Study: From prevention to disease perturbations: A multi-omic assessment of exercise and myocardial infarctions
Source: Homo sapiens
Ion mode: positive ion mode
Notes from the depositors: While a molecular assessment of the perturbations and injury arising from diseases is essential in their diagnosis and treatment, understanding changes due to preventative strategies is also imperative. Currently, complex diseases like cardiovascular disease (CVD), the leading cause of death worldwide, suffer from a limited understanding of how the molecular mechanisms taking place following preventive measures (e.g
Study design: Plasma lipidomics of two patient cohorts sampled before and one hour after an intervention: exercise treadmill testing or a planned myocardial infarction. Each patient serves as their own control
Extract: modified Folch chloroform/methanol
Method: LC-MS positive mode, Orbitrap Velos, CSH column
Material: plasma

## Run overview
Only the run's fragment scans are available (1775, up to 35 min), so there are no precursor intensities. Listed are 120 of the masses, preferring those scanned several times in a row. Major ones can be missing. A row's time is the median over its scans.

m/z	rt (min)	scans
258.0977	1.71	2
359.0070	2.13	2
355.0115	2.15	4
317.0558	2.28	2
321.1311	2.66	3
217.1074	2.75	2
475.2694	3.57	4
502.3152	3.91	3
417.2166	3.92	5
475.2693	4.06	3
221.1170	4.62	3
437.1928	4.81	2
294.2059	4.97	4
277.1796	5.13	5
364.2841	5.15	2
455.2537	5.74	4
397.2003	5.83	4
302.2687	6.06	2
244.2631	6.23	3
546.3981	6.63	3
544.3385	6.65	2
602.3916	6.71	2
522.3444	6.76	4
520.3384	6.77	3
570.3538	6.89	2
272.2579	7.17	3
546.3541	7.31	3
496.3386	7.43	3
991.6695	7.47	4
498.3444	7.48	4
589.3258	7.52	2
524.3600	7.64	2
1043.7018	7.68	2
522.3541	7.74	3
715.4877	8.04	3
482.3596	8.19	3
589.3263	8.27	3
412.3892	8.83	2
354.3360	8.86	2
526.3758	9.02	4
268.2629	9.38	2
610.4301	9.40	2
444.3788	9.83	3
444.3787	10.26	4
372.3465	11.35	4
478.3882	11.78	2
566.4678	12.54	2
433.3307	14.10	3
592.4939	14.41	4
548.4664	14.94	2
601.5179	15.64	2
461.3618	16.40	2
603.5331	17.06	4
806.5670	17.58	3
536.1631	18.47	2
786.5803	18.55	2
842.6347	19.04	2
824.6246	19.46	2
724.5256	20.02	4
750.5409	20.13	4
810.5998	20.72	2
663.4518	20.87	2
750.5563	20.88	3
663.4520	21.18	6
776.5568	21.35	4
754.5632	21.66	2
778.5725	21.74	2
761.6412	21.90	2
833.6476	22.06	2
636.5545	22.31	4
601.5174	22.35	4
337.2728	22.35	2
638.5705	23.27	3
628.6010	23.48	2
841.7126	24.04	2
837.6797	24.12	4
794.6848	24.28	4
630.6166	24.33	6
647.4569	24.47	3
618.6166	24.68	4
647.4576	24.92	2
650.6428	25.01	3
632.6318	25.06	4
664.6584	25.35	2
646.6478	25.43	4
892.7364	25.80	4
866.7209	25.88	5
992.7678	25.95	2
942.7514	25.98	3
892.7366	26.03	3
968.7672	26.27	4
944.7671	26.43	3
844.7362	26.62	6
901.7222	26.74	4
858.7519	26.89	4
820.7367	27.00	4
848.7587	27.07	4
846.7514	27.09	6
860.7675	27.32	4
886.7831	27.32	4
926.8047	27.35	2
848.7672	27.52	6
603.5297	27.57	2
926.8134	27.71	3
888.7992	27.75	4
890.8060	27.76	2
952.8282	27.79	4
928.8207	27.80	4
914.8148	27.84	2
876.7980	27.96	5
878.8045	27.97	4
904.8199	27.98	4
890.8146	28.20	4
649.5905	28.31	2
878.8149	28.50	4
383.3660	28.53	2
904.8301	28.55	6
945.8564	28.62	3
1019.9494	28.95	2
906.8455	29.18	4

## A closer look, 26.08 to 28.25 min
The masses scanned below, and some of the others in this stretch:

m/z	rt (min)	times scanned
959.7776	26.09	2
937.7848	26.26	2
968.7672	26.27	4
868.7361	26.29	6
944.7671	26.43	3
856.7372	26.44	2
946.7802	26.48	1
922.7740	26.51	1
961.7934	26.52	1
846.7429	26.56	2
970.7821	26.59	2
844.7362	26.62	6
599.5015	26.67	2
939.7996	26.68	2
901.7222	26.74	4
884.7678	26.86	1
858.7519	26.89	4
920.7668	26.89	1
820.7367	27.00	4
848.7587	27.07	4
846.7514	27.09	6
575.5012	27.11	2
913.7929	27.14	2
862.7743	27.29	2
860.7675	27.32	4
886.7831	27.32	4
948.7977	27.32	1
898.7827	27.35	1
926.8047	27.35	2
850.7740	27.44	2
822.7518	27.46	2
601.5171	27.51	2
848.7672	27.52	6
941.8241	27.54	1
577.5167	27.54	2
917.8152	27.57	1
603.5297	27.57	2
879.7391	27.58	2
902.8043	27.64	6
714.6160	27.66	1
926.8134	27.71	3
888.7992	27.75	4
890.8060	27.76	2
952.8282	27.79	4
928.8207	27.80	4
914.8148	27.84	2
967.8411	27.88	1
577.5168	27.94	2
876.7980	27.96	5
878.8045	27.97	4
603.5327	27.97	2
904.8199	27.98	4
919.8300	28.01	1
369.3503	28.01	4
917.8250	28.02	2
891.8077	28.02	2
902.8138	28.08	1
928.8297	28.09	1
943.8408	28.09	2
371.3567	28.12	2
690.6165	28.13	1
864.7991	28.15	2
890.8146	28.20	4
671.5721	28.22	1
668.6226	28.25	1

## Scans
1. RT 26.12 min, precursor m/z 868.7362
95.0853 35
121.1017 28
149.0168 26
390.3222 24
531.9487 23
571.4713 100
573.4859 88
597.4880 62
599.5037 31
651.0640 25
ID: Composition C55H98NO6+; not identified further. Estimated probability 1.00.
Annotated peaks: 95.0853 C7H11+ | 121.1017 C9H13+ | 390.3222 C21H44NO5+ | 571.4713 C37H63O4+ | 573.4859 C37H65O4+ | 597.4880 C39H65O4+ | 599.5037 C39H67O4+

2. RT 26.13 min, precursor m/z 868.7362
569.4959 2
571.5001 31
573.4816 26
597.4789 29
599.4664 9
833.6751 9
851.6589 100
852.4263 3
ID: Best ion formula, uncertain: C55H98NO6+. Much of the strong signal is not assigned to this ion.

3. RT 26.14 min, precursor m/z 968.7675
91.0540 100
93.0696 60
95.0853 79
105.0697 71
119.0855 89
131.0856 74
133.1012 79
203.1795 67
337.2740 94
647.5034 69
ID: triacylglycerol; TG 60:12; C63H98O6; [M+NH4]+. Sum composition; the individual chains are not resolved.
Annotated peaks: 91.0540 C7H7+ | 93.0696 C7H9+ | 95.0853 C7H11+ | 105.0697 C8H9+ | 119.0855 C9H11+ | 131.0856 C10H11+ | 133.1012 C10H13+ | 203.1795 C15H23+ | 337.2740 C21H37O3+ | 647.5034 C43H67O4+

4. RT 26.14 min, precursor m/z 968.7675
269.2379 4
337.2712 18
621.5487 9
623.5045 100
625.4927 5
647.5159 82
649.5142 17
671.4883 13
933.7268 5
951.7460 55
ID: C63H102NO6+; most likely C63H98O6 as [M+NH4]+. No structure assigned. Estimated probability 0.95.
Annotated peaks: 623.5045 C41H67O4+ | 647.5159 C47H67O+ | 671.4883 C44H65NO4+• | 951.7460 C63H99O6+

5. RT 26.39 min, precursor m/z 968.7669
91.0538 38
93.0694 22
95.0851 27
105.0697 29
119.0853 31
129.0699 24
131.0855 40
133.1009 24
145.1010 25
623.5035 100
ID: Level 3: TG 60:12 | C63H98O6 | [M+NH4]+.
Annotated peaks: 91.0538 C7H7+ | 93.0694 C7H9+ | 95.0851 C7H11+ | 105.0697 C8H9+ | 119.0853 C9H11+ | 129.0699 C10H9+ | 131.0855 C10H11+ | 133.1009 C10H13+ | 145.1010 C11H13+ | 623.5035 C41H67O4+

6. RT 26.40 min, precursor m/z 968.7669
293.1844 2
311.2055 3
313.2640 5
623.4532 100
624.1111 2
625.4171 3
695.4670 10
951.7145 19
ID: Best ion formula, uncertain: C63H102NO6+. Estimated probability 0.73.
Annotated peaks: 623.4532 C39H61NO5+•

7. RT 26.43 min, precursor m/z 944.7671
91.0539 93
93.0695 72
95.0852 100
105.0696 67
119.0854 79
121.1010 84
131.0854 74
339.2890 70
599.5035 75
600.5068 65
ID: [M+NH4]+ of TG 58:10, C61H98O6 (rule-based lipid annotation).
Annotated peaks: 91.0539 C7H7+ | 93.0695 C7H9+ | 95.0852 C7H11+ | 105.0696 C8H9+ | 119.0854 C9H11+ | 121.1010 C9H13+ | 131.0854 C10H11+ | 339.2890 C21H39O3+ | 599.5035 C39H67O4+

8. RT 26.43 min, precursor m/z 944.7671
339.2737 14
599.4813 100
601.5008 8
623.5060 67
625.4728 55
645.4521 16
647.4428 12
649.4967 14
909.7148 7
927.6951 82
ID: Composition C61H102NO6+; not identified further. Estimated probability 0.95.
Annotated peaks: 599.4813 C42H63O2+ | 623.5060 C44H65NO+• | 645.4521 C42H61O5+

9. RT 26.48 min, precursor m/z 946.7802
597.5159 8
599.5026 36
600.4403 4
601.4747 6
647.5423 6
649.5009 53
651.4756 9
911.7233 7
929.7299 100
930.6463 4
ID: Best ion formula, uncertain: C61H104NO6+. A better scan would help confirm this. Much of the strong signal is not assigned to this ion.

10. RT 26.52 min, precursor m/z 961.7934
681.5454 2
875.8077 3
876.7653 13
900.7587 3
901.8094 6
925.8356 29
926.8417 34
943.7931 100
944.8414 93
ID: Best ion formula, uncertain: C61H105N2O6+. Another ion of the same compound would help confirm this. Much of the strong signal is not assigned to this ion.

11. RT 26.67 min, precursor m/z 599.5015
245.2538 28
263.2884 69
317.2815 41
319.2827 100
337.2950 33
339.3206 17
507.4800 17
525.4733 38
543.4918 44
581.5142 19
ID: Best ion formula, uncertain: C39H67O4+. Much of the strong signal is not assigned to this ion.

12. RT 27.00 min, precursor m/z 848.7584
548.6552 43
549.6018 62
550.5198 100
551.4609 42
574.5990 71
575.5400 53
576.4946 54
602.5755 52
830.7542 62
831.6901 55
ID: Best ion formula, uncertain: C53H100NO6+. What was isolated is the M+2 isotope of that ion.

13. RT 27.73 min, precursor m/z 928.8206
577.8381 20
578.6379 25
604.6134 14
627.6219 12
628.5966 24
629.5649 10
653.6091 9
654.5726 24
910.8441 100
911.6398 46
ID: Best ion formula, uncertain: C59H108NO6+. What was isolated is the M+2 isotope of that ion.

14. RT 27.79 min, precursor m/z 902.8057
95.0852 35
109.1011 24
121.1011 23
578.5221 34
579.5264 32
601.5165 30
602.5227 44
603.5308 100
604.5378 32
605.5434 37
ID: Composition C57H106NO6+; not identified further. What was isolated is the M+2 isotope of that ion.

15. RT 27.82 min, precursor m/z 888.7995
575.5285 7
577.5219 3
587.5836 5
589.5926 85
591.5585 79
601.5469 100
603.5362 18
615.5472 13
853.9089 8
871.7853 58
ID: Composition C56H106NO6+; not identified further. Estimated probability 0.95. Class: Glycerolipids.
Annotated peaks: 589.5926 C40H77O2+ | 603.5362 C39H71O4+

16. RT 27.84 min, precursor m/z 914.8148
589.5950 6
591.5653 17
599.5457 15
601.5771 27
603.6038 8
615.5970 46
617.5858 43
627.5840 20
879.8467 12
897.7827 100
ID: Composition C58H108NO6+; not identified further. A better scan would help confirm this.

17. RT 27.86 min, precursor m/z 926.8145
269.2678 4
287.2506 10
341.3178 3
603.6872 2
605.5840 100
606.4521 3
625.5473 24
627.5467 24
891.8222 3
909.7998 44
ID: Composition C59H108NO6+; not identified further. A better scan would help confirm this.

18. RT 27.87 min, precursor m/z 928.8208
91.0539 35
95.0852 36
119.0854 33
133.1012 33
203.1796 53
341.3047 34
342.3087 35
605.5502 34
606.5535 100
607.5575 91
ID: Composition C59H108NO6+; not identified further. What was isolated is the M+2 isotope of that ion. Estimated probability 0.91.

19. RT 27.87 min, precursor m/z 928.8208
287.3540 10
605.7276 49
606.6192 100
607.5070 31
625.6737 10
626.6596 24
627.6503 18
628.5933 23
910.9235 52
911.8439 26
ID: Best ion formula, uncertain: C59H108NO6+. What was isolated is the M+2 isotope of that ion.

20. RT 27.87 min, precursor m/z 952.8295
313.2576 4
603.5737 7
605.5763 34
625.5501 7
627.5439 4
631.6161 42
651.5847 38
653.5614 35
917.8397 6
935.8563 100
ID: Best ion formula, uncertain: C61H110NO6+.

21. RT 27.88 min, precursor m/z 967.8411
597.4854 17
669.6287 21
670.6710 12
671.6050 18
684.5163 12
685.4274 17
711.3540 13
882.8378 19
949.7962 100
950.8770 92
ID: Best ion formula, uncertain: C61H111N2O6+. Another ion of the same compound would help confirm this. Much of the strong signal is not assigned to this ion.

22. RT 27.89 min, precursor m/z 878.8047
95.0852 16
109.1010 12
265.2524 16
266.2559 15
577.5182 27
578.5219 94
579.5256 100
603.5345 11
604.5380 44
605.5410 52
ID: Best ion formula, uncertain: C55H106NO6+. What was isolated is the M+2 isotope of that ion.

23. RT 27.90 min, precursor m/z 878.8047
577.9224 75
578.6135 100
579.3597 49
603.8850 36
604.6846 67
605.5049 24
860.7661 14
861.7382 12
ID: Best ion formula, uncertain: C55H106NO6+. What was isolated is the M+2 isotope of that ion.

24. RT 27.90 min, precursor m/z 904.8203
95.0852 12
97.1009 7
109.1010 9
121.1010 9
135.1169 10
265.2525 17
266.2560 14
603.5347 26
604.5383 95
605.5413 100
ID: Best ion formula, uncertain: C57H108NO6+. What was isolated is the M+2 isotope of that ion.

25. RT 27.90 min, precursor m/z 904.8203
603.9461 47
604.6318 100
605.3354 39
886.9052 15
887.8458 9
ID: Best ion formula, uncertain: C57H108NO6+. What was isolated is the M+2 isotope of that ion.

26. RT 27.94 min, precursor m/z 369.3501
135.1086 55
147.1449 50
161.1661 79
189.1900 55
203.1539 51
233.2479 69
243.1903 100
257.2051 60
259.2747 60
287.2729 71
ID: Best ion formula, uncertain: C27H45+. A better scan would help confirm this. Much of the strong signal is not assigned to this ion.

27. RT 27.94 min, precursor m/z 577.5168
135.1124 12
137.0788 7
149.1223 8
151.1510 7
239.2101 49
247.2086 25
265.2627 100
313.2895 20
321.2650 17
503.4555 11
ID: Composition C37H69O4+; not identified further. A better scan would help confirm this. Much of the strong signal is not assigned to this ion.

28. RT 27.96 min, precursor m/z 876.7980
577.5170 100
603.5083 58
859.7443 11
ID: Best ion formula, uncertain: C55H106NO6+.
Annotated peaks: 577.5170 C37H69O4+

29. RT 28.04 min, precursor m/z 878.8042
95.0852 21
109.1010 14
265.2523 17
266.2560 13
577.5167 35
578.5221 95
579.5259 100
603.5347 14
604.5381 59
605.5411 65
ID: Best ion formula, uncertain: C55H106NO6+. What was isolated is the M+2 isotope of that ion.

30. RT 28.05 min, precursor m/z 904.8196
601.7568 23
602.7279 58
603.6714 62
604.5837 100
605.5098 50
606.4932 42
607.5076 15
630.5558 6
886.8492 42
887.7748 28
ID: Best ion formula, uncertain: C57H108NO6+. What was isolated is the M+2 isotope of that ion.

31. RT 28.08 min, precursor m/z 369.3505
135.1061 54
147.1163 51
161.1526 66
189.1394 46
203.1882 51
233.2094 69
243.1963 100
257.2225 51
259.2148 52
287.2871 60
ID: Best ion formula, uncertain: C27H45+. A better scan would help confirm this. Much of the strong signal is not assigned to this ion.

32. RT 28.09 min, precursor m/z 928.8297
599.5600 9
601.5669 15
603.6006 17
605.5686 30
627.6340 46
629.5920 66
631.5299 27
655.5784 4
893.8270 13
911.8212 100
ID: Composition C59H110NO6+; not identified further. A better scan would help confirm this.

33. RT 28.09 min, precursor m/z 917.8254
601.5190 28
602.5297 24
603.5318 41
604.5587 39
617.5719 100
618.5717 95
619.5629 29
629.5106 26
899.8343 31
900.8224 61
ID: Best ion formula, uncertain: C57H109N2O6+. A better scan would help confirm this. Estimated probability 0.77.
Annotated peaks: 601.5190 C39H69O4+ | 603.5318 C34H71N2O6+ | 617.5719 C37H77O6+ | 619.5629 C35H75N2O6+ | 900.8224 C57H108N2O5+•

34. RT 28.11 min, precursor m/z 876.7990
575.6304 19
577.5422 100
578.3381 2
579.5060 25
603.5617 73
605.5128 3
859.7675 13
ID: Composition C55H106NO6+; not identified further. A better scan would help confirm this.

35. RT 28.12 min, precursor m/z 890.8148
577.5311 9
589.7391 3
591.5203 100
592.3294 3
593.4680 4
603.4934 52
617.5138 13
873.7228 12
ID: Best ion formula, uncertain: C56H108NO6+. Estimated probability 0.79. Class: Glycerolipids. A better scan would help confirm this.
Annotated peaks: 591.5203 C37H69NO4+•

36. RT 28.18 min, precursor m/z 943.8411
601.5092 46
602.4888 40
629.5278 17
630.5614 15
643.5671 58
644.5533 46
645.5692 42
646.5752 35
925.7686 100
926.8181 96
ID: Best ion formula, uncertain: C59H111N2O6+. Another ion of the same compound would help confirm this. Estimated probability 0.78.
Annotated peaks: 602.4888 C38H66O5+• | 643.5671 C42H75O4+ | 645.5692 C41H75NO4+• | 646.5752 C41H76NO4+ | 926.8181 C59H108NO6+

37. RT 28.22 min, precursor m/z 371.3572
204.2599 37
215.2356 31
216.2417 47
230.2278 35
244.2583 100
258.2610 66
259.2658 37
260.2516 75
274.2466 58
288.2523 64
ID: Best ion formula, uncertain: C27H45+. What was isolated is the M+2 isotope of that ion.

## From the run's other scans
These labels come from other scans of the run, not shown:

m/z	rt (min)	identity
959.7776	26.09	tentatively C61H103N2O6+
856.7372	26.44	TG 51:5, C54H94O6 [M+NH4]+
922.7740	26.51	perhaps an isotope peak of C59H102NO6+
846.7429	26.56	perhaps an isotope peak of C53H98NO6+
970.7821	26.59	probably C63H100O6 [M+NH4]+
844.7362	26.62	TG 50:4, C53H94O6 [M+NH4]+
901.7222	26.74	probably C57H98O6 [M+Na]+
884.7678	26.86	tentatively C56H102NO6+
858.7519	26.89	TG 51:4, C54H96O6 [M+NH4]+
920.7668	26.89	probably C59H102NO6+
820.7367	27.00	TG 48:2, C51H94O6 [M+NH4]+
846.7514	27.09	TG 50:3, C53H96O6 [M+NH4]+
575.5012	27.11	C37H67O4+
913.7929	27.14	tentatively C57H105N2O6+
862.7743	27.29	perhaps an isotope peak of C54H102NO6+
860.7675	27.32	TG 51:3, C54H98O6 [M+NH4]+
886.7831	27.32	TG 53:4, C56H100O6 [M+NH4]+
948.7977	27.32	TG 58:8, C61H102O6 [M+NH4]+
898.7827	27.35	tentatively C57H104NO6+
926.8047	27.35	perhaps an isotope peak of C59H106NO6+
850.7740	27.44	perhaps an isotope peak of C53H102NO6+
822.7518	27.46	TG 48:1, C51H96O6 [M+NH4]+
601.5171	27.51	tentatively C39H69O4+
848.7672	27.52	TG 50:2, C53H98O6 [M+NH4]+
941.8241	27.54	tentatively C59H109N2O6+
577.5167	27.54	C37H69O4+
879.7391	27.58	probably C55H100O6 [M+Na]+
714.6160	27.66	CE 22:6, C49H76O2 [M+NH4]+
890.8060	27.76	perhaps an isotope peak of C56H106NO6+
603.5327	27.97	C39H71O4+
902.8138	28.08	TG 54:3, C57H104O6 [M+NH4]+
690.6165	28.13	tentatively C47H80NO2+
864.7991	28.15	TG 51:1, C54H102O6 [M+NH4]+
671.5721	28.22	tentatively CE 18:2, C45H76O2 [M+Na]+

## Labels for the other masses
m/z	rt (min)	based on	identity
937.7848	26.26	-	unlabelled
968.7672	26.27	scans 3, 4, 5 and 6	TG 60:12, C63H98O6 [M+NH4]+
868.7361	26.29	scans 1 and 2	C55H98NO6+
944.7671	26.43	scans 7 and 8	TG 58:10, C61H98O6 [M+NH4]+
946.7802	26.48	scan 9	tentatively C61H104NO6+ (the spectrum may be mixed)
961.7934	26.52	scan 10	tentatively C61H105N2O6+ (the spectrum may be mixed)
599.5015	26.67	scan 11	tentatively C39H67O4+ (the spectrum may be mixed)
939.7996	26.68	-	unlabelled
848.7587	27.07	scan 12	perhaps an isotope peak of C53H100NO6+
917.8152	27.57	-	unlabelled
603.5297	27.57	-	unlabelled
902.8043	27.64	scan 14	perhaps an isotope peak of C57H106NO6+
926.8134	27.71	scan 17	probably C59H108NO6+
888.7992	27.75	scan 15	C56H106NO6+
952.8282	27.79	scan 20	tentatively C61H110NO6+
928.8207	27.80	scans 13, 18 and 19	perhaps an isotope peak of C59H108NO6+
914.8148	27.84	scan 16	probably C58H108NO6+
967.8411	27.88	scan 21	tentatively C61H111N2O6+ (the spectrum may be mixed)
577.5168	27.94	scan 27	probably C37H69O4+ (the spectrum may be mixed)
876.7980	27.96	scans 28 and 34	tentatively C55H106NO6+
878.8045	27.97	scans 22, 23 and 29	perhaps an isotope peak of C55H106NO6+
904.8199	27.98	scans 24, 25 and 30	perhaps an isotope peak of C57H108NO6+
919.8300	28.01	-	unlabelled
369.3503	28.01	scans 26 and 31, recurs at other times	tentatively C27H45+ (the spectrum may be mixed) (perhaps background, or a peak's tail)
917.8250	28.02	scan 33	tentatively C57H109N2O6+
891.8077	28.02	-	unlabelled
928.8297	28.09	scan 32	probably C59H110NO6+
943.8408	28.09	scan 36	tentatively C59H111N2O6+
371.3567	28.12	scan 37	perhaps an isotope peak of C27H45+
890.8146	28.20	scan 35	tentatively C56H108NO6+
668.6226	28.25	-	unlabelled